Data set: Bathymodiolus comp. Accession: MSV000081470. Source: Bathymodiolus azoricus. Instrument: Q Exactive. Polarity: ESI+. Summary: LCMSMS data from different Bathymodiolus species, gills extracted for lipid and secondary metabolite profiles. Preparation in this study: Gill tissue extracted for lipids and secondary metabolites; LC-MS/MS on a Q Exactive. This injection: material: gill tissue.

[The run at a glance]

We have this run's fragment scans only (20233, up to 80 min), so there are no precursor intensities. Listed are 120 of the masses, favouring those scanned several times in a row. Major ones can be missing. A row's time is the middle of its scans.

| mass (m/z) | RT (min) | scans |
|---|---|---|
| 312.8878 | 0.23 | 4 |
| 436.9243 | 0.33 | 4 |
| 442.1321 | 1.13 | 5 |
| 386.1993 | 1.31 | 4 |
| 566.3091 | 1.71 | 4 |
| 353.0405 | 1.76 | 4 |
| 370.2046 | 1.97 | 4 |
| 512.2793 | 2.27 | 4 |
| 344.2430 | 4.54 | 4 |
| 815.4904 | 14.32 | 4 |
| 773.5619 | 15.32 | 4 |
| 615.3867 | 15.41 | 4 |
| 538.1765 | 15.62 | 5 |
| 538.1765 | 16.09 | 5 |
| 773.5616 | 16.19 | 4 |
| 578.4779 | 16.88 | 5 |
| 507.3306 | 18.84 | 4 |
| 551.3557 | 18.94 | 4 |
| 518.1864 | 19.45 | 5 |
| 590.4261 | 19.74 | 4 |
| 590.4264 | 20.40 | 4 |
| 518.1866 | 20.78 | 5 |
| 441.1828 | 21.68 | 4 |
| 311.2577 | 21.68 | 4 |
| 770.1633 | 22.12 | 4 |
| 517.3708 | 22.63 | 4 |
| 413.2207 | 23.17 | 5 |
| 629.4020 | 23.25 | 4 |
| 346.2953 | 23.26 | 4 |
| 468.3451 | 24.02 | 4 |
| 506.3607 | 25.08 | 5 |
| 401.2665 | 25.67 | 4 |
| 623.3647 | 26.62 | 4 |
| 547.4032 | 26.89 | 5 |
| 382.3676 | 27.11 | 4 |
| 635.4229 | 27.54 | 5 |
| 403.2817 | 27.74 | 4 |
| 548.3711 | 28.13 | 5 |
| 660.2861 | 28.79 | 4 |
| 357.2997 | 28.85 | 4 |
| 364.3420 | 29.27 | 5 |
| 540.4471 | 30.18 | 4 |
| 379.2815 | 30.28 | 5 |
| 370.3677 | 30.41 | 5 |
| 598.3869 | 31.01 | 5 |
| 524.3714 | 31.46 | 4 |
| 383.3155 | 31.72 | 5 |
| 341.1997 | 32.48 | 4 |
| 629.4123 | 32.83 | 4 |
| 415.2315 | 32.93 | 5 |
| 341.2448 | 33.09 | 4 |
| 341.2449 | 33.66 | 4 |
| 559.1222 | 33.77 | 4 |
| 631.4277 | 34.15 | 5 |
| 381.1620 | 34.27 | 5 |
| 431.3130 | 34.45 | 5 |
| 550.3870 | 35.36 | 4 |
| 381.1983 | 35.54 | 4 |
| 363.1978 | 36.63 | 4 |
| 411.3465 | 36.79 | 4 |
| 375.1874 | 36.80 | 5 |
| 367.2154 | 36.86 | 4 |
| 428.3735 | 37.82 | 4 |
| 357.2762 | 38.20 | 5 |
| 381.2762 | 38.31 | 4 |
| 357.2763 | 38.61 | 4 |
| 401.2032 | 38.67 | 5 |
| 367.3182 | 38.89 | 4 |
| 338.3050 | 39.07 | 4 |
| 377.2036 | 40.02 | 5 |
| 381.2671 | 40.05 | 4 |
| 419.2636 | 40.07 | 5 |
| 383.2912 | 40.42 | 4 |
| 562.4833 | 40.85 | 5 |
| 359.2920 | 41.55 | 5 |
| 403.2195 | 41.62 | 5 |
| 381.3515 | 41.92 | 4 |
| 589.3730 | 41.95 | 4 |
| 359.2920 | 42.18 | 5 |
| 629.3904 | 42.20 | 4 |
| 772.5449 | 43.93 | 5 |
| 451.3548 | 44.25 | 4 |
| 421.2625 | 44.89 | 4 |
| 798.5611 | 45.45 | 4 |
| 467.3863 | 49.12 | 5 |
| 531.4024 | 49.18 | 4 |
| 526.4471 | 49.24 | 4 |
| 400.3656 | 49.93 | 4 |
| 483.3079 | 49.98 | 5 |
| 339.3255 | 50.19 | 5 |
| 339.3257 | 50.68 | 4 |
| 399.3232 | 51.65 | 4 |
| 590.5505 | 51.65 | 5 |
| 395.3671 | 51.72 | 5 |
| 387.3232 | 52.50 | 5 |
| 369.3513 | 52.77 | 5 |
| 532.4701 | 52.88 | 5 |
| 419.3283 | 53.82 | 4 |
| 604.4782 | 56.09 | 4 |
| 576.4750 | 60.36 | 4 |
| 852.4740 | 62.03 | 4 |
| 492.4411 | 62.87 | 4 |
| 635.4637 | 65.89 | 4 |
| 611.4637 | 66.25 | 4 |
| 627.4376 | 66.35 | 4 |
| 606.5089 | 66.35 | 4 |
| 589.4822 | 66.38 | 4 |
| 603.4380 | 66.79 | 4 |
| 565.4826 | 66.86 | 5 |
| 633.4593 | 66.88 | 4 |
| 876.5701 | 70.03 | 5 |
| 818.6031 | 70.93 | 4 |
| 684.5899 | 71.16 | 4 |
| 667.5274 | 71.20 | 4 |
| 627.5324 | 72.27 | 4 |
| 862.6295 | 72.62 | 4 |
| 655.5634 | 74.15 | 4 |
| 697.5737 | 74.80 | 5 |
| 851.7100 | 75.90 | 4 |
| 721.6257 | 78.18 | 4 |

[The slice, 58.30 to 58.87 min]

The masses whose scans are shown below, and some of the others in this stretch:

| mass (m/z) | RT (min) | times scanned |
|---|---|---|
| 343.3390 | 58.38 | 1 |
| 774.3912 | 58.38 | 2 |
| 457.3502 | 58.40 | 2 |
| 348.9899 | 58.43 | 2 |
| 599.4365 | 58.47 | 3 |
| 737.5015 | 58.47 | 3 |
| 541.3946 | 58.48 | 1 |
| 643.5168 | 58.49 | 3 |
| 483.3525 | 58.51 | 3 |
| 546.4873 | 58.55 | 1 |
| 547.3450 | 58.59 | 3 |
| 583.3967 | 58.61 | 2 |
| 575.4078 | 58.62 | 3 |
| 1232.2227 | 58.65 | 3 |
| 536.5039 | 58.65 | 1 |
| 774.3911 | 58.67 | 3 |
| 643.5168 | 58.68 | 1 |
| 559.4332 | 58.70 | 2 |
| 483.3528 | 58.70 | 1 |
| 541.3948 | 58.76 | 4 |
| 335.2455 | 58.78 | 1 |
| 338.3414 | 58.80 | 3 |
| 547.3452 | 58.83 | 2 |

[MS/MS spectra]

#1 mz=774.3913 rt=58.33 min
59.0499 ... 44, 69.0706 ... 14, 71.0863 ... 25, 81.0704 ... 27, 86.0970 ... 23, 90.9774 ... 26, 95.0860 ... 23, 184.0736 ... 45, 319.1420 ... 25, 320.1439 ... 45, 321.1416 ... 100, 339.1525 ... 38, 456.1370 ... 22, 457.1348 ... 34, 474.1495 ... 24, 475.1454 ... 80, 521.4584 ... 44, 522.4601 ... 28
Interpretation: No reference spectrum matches. No confident formula. Fragments with one fitting formula: 95.0860 C7H11+, 86.0970 C5H12N+, 81.0704 C6H9+, 71.0863 C5H11+, 69.0706 C5H9+.

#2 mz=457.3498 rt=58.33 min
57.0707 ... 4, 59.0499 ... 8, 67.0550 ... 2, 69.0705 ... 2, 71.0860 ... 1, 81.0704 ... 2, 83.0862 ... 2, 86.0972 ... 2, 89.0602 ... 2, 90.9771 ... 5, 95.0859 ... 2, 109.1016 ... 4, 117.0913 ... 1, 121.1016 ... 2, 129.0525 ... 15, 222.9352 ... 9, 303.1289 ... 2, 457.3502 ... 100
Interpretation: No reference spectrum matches. No confident formula. Fragments with one fitting formula: 121.1016 C9H13+, 117.0913 C6H13O2+, 109.1016 C8H13+, 95.0859 C7H11+, 89.0602 C4H9O2+, 86.0972 C5H12N+, 83.0862 C6H11+, 81.0704 C6H9+, 71.0860 C5H11+, 69.0705 C5H9+, 67.0550 C5H7+.

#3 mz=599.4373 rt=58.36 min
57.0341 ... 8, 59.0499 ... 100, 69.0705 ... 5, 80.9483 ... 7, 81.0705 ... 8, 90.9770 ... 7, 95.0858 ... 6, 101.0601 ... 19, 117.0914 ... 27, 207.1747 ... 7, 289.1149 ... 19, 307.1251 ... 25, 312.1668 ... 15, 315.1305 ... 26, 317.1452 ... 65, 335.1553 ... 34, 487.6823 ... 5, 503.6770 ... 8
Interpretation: Tentatively PPG (10), CC(O)COC(C)COC(C)COC(C)COC(C)COC(C)COC(C)COC(C)COC(C)COC(C)CO (C30H62O11, [M+H]+). Likely class: Organooxygen compounds.
Fragment ions: 317.1452 C11H25O10+ | 315.1305 C11H23O10+ | 207.1747 C14H23O+ | 117.0914 C6H13O2+ | 101.0601 C5H9O2+ | 95.0858 C7H11+ | 81.0705 C6H9+ | 69.0705 C5H9+ | 59.0499 C3H7O+ | 57.0341 C3H5O+
Chance of each structure for C30H62O11 [M+H]+: 59% PPG (10), CC(O)COC(C)COC(C)COC(C)COC(C)COC(C)COC(C)COC(C)COC(C)COC(C)CO | 3% CC(O)COC(C)COC(C)COC(C)COC(C)COCC(C)OCC(C)OCC(C)OCC(C)OCC(C)O | 38% something else

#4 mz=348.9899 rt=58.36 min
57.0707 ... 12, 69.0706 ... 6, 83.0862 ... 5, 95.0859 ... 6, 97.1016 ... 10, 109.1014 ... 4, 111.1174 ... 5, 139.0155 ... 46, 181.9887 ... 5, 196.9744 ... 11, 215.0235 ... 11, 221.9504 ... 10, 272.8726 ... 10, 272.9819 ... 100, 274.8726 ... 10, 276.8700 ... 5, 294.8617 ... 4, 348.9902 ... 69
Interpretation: [M+Na]+ of C9H18Cl3O4P; probably Tris(1-chloro-2-propyl)phosphate, CC(CCl)OP(=O)(OC(C)CCl)OC(C)CCl or a near isomer. Likely class: Organic phosphoric acids and derivatives.
Fragment ions: 348.9902 precursor | 272.9819 C6H13Cl2NaO4P+ (loss of C3H5Cl) | 111.1174 C8H15+ | 109.1014 C8H13+ | 97.1016 C7H13+ | 95.0859 C7H11+ | 83.0862 C6H11+ | 69.0706 C5H9+ | 57.0707 C4H9+
Chance of each structure for C9H18Cl3O4P [M+Na]+: 29% Tris(1-chloro-2-propyl)phosphate, CC(CCl)OP(=O)(OC(C)CCl)OC(C)CCl | 5% Tris(3-chloropropyl) phosphate, O=P(OCCCCl)(OCCCCl)OCCCCl | 4% bis(1-chloropropan-2-yl) 2-chloropropyl phosphate, CC(Cl)COP(=O)(OC(C)CCl)OC(C)CCl | 3% Tris(2-chloropropyl) phosphate, CC(Cl)COP(=O)(OCC(C)Cl)OCC(C)Cl | 59% something else

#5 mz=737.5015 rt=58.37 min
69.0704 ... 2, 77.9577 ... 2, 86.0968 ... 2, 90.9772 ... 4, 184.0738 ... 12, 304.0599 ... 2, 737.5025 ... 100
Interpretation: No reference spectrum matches. No confident formula. Fragments with one fitting formula: 86.0968 C5H12N+, 69.0704 C5H9+.

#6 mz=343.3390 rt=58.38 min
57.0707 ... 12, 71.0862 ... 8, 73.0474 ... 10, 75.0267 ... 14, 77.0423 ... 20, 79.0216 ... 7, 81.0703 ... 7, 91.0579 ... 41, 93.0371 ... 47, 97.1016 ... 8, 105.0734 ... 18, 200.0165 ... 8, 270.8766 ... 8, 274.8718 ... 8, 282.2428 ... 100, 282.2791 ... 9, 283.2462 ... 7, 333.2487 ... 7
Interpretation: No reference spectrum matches. No confident formula. Fragments with one fitting formula: 97.1016 C7H13+, 81.0703 C6H9+, 71.0862 C5H11+.

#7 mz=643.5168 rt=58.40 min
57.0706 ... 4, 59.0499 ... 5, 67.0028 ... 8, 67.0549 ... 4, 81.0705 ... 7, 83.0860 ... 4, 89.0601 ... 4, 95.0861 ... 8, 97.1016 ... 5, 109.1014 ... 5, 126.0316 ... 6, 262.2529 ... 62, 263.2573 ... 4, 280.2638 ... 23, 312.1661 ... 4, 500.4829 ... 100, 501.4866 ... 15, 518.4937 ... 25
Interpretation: [M+H]+ of C36H71N2O5P; a weak lead is CCCCCCCCCC=CCCC=CC(O)C(COP(=O)(O)CCN)NC(=O)CCCCCCCCCCCCCCC or something close to it. Likely class: Sphingolipids.
Fragment ions: 518.4937 C34H64NO2+ | 500.4829 C34H62NO+ | 280.2638 C18H34NO+ | 262.2529 C18H32N+ | 126.0316 C2H9NO3P+ | 109.1014 C8H13+ | 97.1016 C7H13+ | 95.0861 C7H11+ | 81.0705 C6H9+ | 67.0549 C5H7+ | 59.0499 C3H7O+ | 57.0706 C4H9+
Chance of each structure for C36H71N2O5P [M+H]+: 28% CCCCCCCCCC=CCCC=CC(O)C(COP(=O)(O)CCN)NC(=O)CCCCCCCCCCCCCCC | 72% something else

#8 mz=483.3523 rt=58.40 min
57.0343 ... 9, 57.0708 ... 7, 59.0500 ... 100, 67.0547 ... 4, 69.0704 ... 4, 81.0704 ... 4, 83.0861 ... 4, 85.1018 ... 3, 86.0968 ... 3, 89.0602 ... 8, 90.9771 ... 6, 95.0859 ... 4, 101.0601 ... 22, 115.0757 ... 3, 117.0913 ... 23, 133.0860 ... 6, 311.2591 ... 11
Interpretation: [M+H]+ of C24H50O9; probably PPG (8), CC(O)COC(C)COC(C)COC(C)COC(C)COC(C)COC(C)COC(C)CO or a near isomer. Likely class: Organooxygen compounds.
Fragment ions: 133.0860 C6H13O3+ | 117.0913 C6H13O2+ | 101.0601 C5H9O2+ | 95.0859 C7H11+ | 89.0602 C4H9O2+ | 81.0704 C6H9+ | 59.0500 C3H7O+ | 57.0708 C4H9+ | 57.0343 C3H5O+
Chance of each structure for C24H50O9 [M+H]+: 21% PPG (8), CC(O)COC(C)COC(C)COC(C)COC(C)COC(C)COC(C)COC(C)CO | 13% CC(O)COC(C)COC(C)COC(C)COCC(C)OCC(C)OCC(C)OCC(C)O | 66% something else

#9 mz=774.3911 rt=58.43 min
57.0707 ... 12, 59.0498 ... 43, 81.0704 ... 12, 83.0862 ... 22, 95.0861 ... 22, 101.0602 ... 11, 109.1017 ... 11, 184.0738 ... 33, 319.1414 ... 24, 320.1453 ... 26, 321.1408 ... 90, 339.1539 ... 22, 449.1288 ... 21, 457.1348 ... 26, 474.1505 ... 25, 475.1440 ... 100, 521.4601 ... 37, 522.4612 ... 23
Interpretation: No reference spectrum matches. No confident formula. Fragments with one fitting formula: 109.1017 C8H13+, 101.0602 C5H9O2+, 95.0861 C7H11+, 83.0862 C6H11+, 81.0704 C6H9+, 59.0498 C3H7O+.

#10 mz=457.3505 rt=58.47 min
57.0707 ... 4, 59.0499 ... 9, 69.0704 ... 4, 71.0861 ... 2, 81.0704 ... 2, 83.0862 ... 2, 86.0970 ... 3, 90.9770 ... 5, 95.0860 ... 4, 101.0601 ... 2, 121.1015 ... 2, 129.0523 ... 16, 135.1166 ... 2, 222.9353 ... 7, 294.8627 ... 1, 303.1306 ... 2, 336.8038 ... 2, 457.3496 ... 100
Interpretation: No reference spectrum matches. No confident formula. Fragments with one fitting formula: 121.1015 C9H13+, 101.0601 C5H9O2+, 95.0860 C7H11+, 86.0970 C5H12N+, 83.0862 C6H11+, 81.0704 C6H9+, 71.0861 C5H11+, 69.0704 C5H9+. Possible markers: 86.0970 (leucine or isoleucine immonium).

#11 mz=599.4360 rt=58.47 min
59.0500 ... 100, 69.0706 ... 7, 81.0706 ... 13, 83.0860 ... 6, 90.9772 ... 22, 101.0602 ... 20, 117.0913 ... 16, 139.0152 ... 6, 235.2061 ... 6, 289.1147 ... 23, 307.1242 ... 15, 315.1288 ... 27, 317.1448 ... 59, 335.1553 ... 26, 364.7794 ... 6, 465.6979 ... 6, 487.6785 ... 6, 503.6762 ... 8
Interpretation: Tentatively PPG (10), CC(O)COC(C)COC(C)COC(C)COC(C)COC(C)COC(C)COC(C)COC(C)COC(C)CO (C30H62O11, [M+H]+). Likely class: Organooxygen compounds.
Fragment ions: 317.1448 C11H25O10+ | 315.1288 C11H23O10+ | 289.1147 C9H21O10+ | 235.2061 C16H27O+ | 117.0913 C6H13O2+ | 101.0602 C5H9O2+ | 83.0860 C6H11+ | 81.0706 C6H9+ | 69.0706 C5H9+ | 59.0500 C3H7O+
Chance of each structure for C30H62O11 [M+H]+: 60% PPG (10), CC(O)COC(C)COC(C)COC(C)COC(C)COC(C)COC(C)COC(C)COC(C)COC(C)CO | 3% CC(O)COC(C)COC(C)COC(C)COC(C)COCC(C)OCC(C)OCC(C)OCC(C)OCC(C)O | 37% something else

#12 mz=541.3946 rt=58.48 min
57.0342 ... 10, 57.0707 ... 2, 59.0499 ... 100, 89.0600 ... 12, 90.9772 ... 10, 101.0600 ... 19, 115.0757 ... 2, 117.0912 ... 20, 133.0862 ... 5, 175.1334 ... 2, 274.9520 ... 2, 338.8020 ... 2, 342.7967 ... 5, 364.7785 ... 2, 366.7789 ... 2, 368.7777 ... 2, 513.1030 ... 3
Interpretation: [M+H]+ of C27H56O10; probably PPG (9), CC(O)COC(C)COC(C)COC(C)COC(C)COC(C)COC(C)COC(C)COC(C)CO or a near isomer. Likely class: Organooxygen compounds.
Fragment ions: 133.0862 C6H13O3+ | 117.0912 C6H13O2+ | 101.0600 C5H9O2+ | 89.0600 C4H9O2+ | 59.0499 C3H7O+ | 57.0342 C3H5O+
Chance of each structure for C27H56O10 [M+H]+: 36% PPG (9), CC(O)COC(C)COC(C)COC(C)COC(C)COC(C)COC(C)COC(C)COC(C)CO | 64% something else

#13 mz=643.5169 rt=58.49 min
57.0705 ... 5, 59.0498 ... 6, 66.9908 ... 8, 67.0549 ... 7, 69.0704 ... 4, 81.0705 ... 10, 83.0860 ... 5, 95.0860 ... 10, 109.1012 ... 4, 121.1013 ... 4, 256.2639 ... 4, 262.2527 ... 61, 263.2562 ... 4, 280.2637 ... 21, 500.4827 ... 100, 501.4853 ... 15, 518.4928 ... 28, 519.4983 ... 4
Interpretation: [M+H]+ of C36H71N2O5P; a weak lead is CCCCCCCCCC=CCCC=CC(O)C(COP(=O)(O)CCN)NC(=O)CCCCCCCCCCCCCCC or something close to it. Likely class: Sphingolipids.
Fragment ions: 518.4928 C34H64NO2+ | 500.4827 C34H62NO+ | 280.2637 C18H34NO+ | 262.2527 C18H32N+ | 109.1012 C8H13+ | 95.0860 C7H11+ | 83.0860 C6H11+ | 81.0705 C6H9+ | 69.0704 C5H9+ | 67.0549 C5H7+ | 59.0498 C3H7O+ | 57.0705 C4H9+
Chance of each structure for C36H71N2O5P [M+H]+: 28% CCCCCCCCCC=CCCC=CC(O)C(COP(=O)(O)CCN)NC(=O)CCCCCCCCCCCCCCC | 72% something else

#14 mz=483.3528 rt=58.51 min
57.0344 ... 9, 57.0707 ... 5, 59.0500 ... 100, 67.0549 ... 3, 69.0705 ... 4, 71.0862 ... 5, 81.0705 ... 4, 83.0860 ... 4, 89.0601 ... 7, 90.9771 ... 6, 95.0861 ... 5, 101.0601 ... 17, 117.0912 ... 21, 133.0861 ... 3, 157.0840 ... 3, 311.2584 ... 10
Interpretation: [M+H]+ of C24H50O9; probably PPG (8), CC(O)COC(C)COC(C)COC(C)COC(C)COC(C)COC(C)COC(C)CO or a near isomer. Likely class: Organooxygen compounds.
Fragment ions: 117.0912 C6H13O2+ | 101.0601 C5H9O2+ | 95.0861 C7H11+ | 89.0601 C4H9O2+ | 83.0860 C6H11+ | 81.0705 C6H9+ | 71.0862 C5H11+ | 59.0500 C3H7O+ | 57.0707 C4H9+ | 57.0344 C3H5O+
Chance of each structure for C24H50O9 [M+H]+: 21% PPG (8), CC(O)COC(C)COC(C)COC(C)COC(C)COC(C)COC(C)COC(C)CO | 13% CC(O)COC(C)COC(C)COC(C)COCC(C)OCC(C)OCC(C)OCC(C)O | 66% something else

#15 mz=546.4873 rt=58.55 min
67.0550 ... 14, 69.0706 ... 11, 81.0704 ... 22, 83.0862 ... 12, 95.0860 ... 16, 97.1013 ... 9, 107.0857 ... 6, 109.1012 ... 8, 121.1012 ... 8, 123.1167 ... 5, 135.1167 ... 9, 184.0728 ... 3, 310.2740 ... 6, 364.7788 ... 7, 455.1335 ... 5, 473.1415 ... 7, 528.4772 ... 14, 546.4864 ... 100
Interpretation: Ion formula probably C35H64NO3+.
Fragment ions: 546.4864 precursor | 528.4772 C35H62NO2+ (loss of H2O) | 310.2740 C19H36NO2+ | 135.1167 C10H15+ | 123.1167 C9H15+ | 121.1012 C9H13+ | 109.1012 C8H13+ | 107.0857 C8H11+ | 97.1013 C7H13+ | 95.0860 C7H11+ | 83.0862 C6H11+ | 81.0704 C6H9+ | 69.0706 C5H9+ | 67.0550 C5H7+

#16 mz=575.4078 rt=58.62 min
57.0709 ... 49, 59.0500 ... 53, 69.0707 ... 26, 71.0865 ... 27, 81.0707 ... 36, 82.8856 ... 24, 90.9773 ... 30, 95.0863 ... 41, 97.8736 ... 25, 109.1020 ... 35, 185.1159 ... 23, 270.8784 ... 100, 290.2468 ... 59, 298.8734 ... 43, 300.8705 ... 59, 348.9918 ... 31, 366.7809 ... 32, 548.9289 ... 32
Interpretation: Ion formula probably C33H60KO5+. Another ion of the same compound would help confirm this.

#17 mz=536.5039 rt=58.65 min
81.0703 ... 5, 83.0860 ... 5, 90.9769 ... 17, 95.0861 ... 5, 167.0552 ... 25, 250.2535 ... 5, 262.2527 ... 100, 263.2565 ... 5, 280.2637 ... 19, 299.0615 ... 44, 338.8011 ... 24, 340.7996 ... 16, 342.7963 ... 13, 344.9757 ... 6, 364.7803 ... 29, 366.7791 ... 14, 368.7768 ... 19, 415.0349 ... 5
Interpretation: Composition C34H66NO3+; not identified further. Some main peaks are unassigned, so the spectrum may be mixed.

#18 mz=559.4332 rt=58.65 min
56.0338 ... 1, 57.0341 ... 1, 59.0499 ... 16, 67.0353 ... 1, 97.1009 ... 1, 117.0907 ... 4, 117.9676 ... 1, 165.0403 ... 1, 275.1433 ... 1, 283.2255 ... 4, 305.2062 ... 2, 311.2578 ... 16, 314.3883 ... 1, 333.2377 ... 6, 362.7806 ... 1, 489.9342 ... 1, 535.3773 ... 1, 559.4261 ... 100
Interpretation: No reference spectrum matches. No confident formula. Fragments with one fitting formula: 97.1009 C7H13+, 59.0499 C3H7O+, 57.0341 C3H5O+.

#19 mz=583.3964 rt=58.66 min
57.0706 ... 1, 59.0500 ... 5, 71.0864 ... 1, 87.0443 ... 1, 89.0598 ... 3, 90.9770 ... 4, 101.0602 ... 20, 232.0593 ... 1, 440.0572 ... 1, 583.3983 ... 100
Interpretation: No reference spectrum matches. No confident formula. Fragments with one fitting formula: 101.0602 C5H9O2+, 89.0598 C4H9O2+, 87.0443 C4H7O2+.

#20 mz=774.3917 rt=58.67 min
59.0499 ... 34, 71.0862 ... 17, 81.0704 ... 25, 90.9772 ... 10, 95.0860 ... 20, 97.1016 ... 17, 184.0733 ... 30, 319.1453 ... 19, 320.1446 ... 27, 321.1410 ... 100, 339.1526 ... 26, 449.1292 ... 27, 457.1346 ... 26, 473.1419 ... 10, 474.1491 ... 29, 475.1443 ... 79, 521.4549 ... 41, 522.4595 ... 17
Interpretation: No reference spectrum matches. No confident formula. Fragments with one fitting formula: 97.1016 C7H13+, 95.0860 C7H11+, 81.0704 C6H9+, 71.0862 C5H11+.

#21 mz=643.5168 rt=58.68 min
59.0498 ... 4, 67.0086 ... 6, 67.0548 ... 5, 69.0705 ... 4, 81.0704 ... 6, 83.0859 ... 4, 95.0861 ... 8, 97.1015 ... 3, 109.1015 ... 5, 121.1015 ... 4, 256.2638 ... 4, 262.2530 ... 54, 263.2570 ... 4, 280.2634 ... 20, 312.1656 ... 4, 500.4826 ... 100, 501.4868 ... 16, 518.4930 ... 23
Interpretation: [M+H]+ of C36H71N2O5P; a weak lead is CCCCCCCCCC=CCCC=CC(O)C(COP(=O)(O)CCN)NC(=O)CCCCCCCCCCCCCCC or something close to it. Likely class: Sphingolipids.
Fragment ions: 518.4930 C34H64NO2+ | 500.4826 C34H62NO+ | 280.2634 C18H34NO+ | 262.2530 C18H32N+ | 256.2638 C16H34NO+ | 121.1015 C9H13+ | 109.1015 C8H13+ | 95.0861 C7H11+ | 83.0859 C6H11+ | 81.0704 C6H9+ | 69.0705 C5H9+ | 67.0548 C5H7+ | 59.0498 C3H7O+
Chance of each structure for C36H71N2O5P [M+H]+: 28% CCCCCCCCCC=CCCC=CC(O)C(COP(=O)(O)CCN)NC(=O)CCCCCCCCCCCCCCC | 72% something else

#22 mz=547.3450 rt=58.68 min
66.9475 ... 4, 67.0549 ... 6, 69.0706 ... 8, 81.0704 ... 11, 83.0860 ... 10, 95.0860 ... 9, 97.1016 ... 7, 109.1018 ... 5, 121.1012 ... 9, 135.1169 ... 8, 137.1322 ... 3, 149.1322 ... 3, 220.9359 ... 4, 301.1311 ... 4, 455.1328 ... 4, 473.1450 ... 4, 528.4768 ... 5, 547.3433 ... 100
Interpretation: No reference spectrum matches. Tentative formulas, best first: C32H51O5S+, score 0.25; C26H52NaO10+, score 0.20. Fragments with one fitting formula: 135.1169 C10H15+, 121.1012 C9H13+, 109.1018 C8H13+, 97.1016 C7H13+, 95.0860 C7H11+, 83.0860 C6H11+, 81.0704 C6H9+, 69.0706 C5H9+, 67.0549 C5H7+.

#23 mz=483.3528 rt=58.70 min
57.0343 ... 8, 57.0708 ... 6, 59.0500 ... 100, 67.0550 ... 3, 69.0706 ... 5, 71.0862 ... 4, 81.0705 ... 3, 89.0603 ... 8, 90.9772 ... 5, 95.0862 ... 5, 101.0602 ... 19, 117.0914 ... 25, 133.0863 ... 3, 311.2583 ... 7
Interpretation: [M+H]+ of C24H50O9; probably PPG (8), CC(O)COC(C)COC(C)COC(C)COC(C)COC(C)COC(C)COC(C)CO or a near isomer. Likely class: Organooxygen compounds.
Fragment ions: 117.0914 C6H13O2+ | 101.0602 C5H9O2+ | 95.0862 C7H11+ | 89.0603 C4H9O2+ | 71.0862 C5H11+ | 69.0706 C5H9+ | 59.0500 C3H7O+ | 57.0708 C4H9+ | 57.0343 C3H5O+
Chance of each structure for C24H50O9 [M+H]+: 12% PPG (8), CC(O)COC(C)COC(C)COC(C)COC(C)COC(C)COC(C)COC(C)CO | 8% CC(O)COC(C)COC(C)COC(C)COCC(C)OCC(C)OCC(C)OCC(C)O | 80% something else

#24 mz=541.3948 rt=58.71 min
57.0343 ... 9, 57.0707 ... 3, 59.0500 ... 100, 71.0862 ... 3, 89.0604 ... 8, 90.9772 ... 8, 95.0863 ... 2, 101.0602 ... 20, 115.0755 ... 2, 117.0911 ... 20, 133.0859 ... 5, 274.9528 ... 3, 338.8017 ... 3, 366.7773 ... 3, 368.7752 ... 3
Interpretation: [M+H]+ of C27H56O10; probably PPG (9), CC(O)COC(C)COC(C)COC(C)COC(C)COC(C)COC(C)COC(C)COC(C)CO or a near isomer. Likely class: Organooxygen compounds.
Fragment ions: 133.0859 C6H13O3+ | 117.0911 C6H13O2+ | 101.0602 C5H9O2+ | 89.0604 C4H9O2+ | 59.0500 C3H7O+ | 57.0343 C3H5O+
Chance of each structure for C27H56O10 [M+H]+: 36% PPG (9), CC(O)COC(C)COC(C)COC(C)COC(C)COC(C)COC(C)COC(C)COC(C)CO | 64% something else

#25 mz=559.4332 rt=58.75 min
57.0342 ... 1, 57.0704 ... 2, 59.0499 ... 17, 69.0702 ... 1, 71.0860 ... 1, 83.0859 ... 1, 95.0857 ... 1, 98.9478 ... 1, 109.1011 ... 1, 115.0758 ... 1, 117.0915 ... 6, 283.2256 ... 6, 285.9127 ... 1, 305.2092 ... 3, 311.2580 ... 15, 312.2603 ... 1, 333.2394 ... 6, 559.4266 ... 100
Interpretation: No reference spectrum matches. Tentative formulas, best first: C33H60NaO5+, score 0.23. Fragments with one fitting formula: 117.0915 C6H13O2+, 109.1011 C8H13+, 95.0857 C7H11+, 83.0859 C6H11+, 71.0860 C5H11+, 69.0702 C5H9+, 59.0499 C3H7O+, 57.0704 C4H9+, 57.0342 C3H5O+.

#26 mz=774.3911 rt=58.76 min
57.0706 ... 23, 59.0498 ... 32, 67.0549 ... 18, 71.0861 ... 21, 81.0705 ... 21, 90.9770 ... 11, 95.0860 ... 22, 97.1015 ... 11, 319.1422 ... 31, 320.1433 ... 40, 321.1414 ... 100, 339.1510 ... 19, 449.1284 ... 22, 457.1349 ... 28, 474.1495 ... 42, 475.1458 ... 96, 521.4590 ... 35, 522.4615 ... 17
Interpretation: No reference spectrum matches. No confident formula. Fragments with one fitting formula: 97.1015 C7H13+, 95.0860 C7H11+, 81.0705 C6H9+, 71.0861 C5H11+, 67.0549 C5H7+, 59.0498 C3H7O+, 57.0706 C4H9+.

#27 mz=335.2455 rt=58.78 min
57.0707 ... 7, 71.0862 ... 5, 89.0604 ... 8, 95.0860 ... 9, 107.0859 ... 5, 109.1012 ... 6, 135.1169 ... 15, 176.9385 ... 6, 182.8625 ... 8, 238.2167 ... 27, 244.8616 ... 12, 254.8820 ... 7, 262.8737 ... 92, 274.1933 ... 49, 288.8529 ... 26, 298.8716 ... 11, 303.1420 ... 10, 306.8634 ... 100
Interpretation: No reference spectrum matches. No confident formula. Fragments with one fitting formula: 135.1169 C10H15+, 109.1012 C8H13+, 107.0859 C8H11+, 95.0860 C7H11+, 89.0604 C4H9O2+.

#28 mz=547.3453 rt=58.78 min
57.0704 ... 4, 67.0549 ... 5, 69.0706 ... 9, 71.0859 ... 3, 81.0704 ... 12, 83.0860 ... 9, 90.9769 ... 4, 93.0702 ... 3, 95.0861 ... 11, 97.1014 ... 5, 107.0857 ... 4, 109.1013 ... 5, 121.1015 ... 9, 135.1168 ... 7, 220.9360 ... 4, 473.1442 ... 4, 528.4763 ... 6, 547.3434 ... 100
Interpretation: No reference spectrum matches. Tentative formulas, best first: C26H52NaO10+, score 0.09. Fragments with one fitting formula: 135.1168 C10H15+, 121.1015 C9H13+, 109.1013 C8H13+, 107.0857 C8H11+, 97.1014 C7H13+, 95.0861 C7H11+, 93.0702 C7H9+, 83.0860 C6H11+, 81.0704 C6H9+, 71.0859 C5H11+, 69.0706 C5H9+, 67.0549 C5H7+, 57.0704 C4H9+.

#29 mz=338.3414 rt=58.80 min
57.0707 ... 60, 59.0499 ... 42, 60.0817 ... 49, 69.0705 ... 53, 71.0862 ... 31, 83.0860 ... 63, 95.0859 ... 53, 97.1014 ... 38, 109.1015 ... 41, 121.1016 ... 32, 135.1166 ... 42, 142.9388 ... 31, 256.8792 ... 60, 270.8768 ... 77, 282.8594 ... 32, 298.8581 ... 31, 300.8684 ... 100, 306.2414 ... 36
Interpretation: Composition C22H44NO+; not identified further.
Fragment ions: 135.1166 C10H15+ | 121.1016 C9H13+ | 109.1015 C8H13+ | 97.1014 C7H13+ | 95.0859 C7H11+ | 83.0860 C6H11+ | 71.0862 C5H11+ | 69.0705 C5H9+ | 60.0817 C3H10N+ | 59.0499 C3H7O+ | 57.0707 C4H9+

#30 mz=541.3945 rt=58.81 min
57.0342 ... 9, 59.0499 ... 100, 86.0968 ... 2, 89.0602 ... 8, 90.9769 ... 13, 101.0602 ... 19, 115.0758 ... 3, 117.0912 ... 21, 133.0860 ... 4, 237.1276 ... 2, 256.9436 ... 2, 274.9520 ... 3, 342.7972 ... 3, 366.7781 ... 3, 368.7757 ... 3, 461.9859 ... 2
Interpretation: [M+H]+ of C27H56O10; probably PPG (9), CC(O)COC(C)COC(C)COC(C)COC(C)COC(C)COC(C)COC(C)COC(C)CO or a near isomer. Likely class: Organooxygen compounds.
Fragment ions: 117.0912 C6H13O2+ | 101.0602 C5H9O2+ | 89.0602 C4H9O2+ | 59.0499 C3H7O+ | 57.0342 C3H5O+
Chance of each structure for C27H56O10 [M+H]+: 36% PPG (9), CC(O)COC(C)COC(C)COC(C)COC(C)COC(C)COC(C)COC(C)COC(C)CO | 64% something else

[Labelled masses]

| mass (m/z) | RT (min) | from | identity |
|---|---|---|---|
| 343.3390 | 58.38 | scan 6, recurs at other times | no label (perhaps background, or a peak's tail) |
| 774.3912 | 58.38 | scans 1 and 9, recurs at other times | no label (perhaps background, or a peak's tail) |
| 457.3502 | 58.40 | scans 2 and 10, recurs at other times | no label (perhaps background, or a peak's tail) |
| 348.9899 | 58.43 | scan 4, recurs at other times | likely Tris(1-chloro-2-propyl)phosphate or an isomer, C9H18Cl3O4P [M+Na]+, usually a lab contaminant (perhaps background, or a peak's tail) |
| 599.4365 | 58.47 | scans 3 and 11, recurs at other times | tentatively PPG (10), C30H62O11 [M+H]+, usually a lab contaminant (perhaps background, or a peak's tail) |
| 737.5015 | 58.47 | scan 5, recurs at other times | no label (perhaps background, or a peak's tail) |
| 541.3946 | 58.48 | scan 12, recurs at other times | likely PPG (9) or an isomer, C27H56O10 [M+H]+, usually a lab contaminant (perhaps background, or a peak's tail) |
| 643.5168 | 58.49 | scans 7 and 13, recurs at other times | tentatively CCCCCCCCCC=CCCC=CC(O)C(COP(=O)(O)CCN)NC(=O)CCCCCCCCCCCCCCC or an isomer, C36H71N2O5P [M+H]+ (perhaps background, or a peak's tail) |
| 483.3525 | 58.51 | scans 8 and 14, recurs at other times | likely PPG (8) or an isomer, C24H50O9 [M+H]+, usually a lab contaminant (perhaps background, or a peak's tail) |
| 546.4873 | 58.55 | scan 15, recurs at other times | tentatively C35H64NO3+ (perhaps background, or a peak's tail) |
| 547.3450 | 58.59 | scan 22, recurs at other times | no label (perhaps background, or a peak's tail) |
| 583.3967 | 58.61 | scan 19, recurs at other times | no label (perhaps background, or a peak's tail) |
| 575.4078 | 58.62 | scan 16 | tentatively C33H60KO5+ |
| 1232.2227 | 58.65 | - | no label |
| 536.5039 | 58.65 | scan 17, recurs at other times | probably C34H66NO3+ (the spectrum may be mixed) (perhaps background, or a peak's tail) |
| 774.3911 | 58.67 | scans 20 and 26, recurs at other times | no label (perhaps background, or a peak's tail) |
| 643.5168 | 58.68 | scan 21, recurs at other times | tentatively CCCCCCCCCC=CCCC=CC(O)C(COP(=O)(O)CCN)NC(=O)CCCCCCCCCCCCCCC or an isomer, C36H71N2O5P [M+H]+ (perhaps background, or a peak's tail) |
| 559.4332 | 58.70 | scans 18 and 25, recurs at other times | no label (perhaps background, or a peak's tail) |
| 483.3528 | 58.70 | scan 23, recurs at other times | likely PPG (8) or an isomer, C24H50O9 [M+H]+, usually a lab contaminant (perhaps background, or a peak's tail) |
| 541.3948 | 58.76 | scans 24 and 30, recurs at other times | likely PPG (9) or an isomer, C27H56O10 [M+H]+, usually a lab contaminant (perhaps background, or a peak's tail) |
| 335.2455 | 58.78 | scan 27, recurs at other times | no label (perhaps background, or a peak's tail) |
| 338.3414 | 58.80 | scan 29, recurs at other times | C22H44NO+ (perhaps background, or a peak's tail) |
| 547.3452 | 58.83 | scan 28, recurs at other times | no label (perhaps background, or a peak's tail) |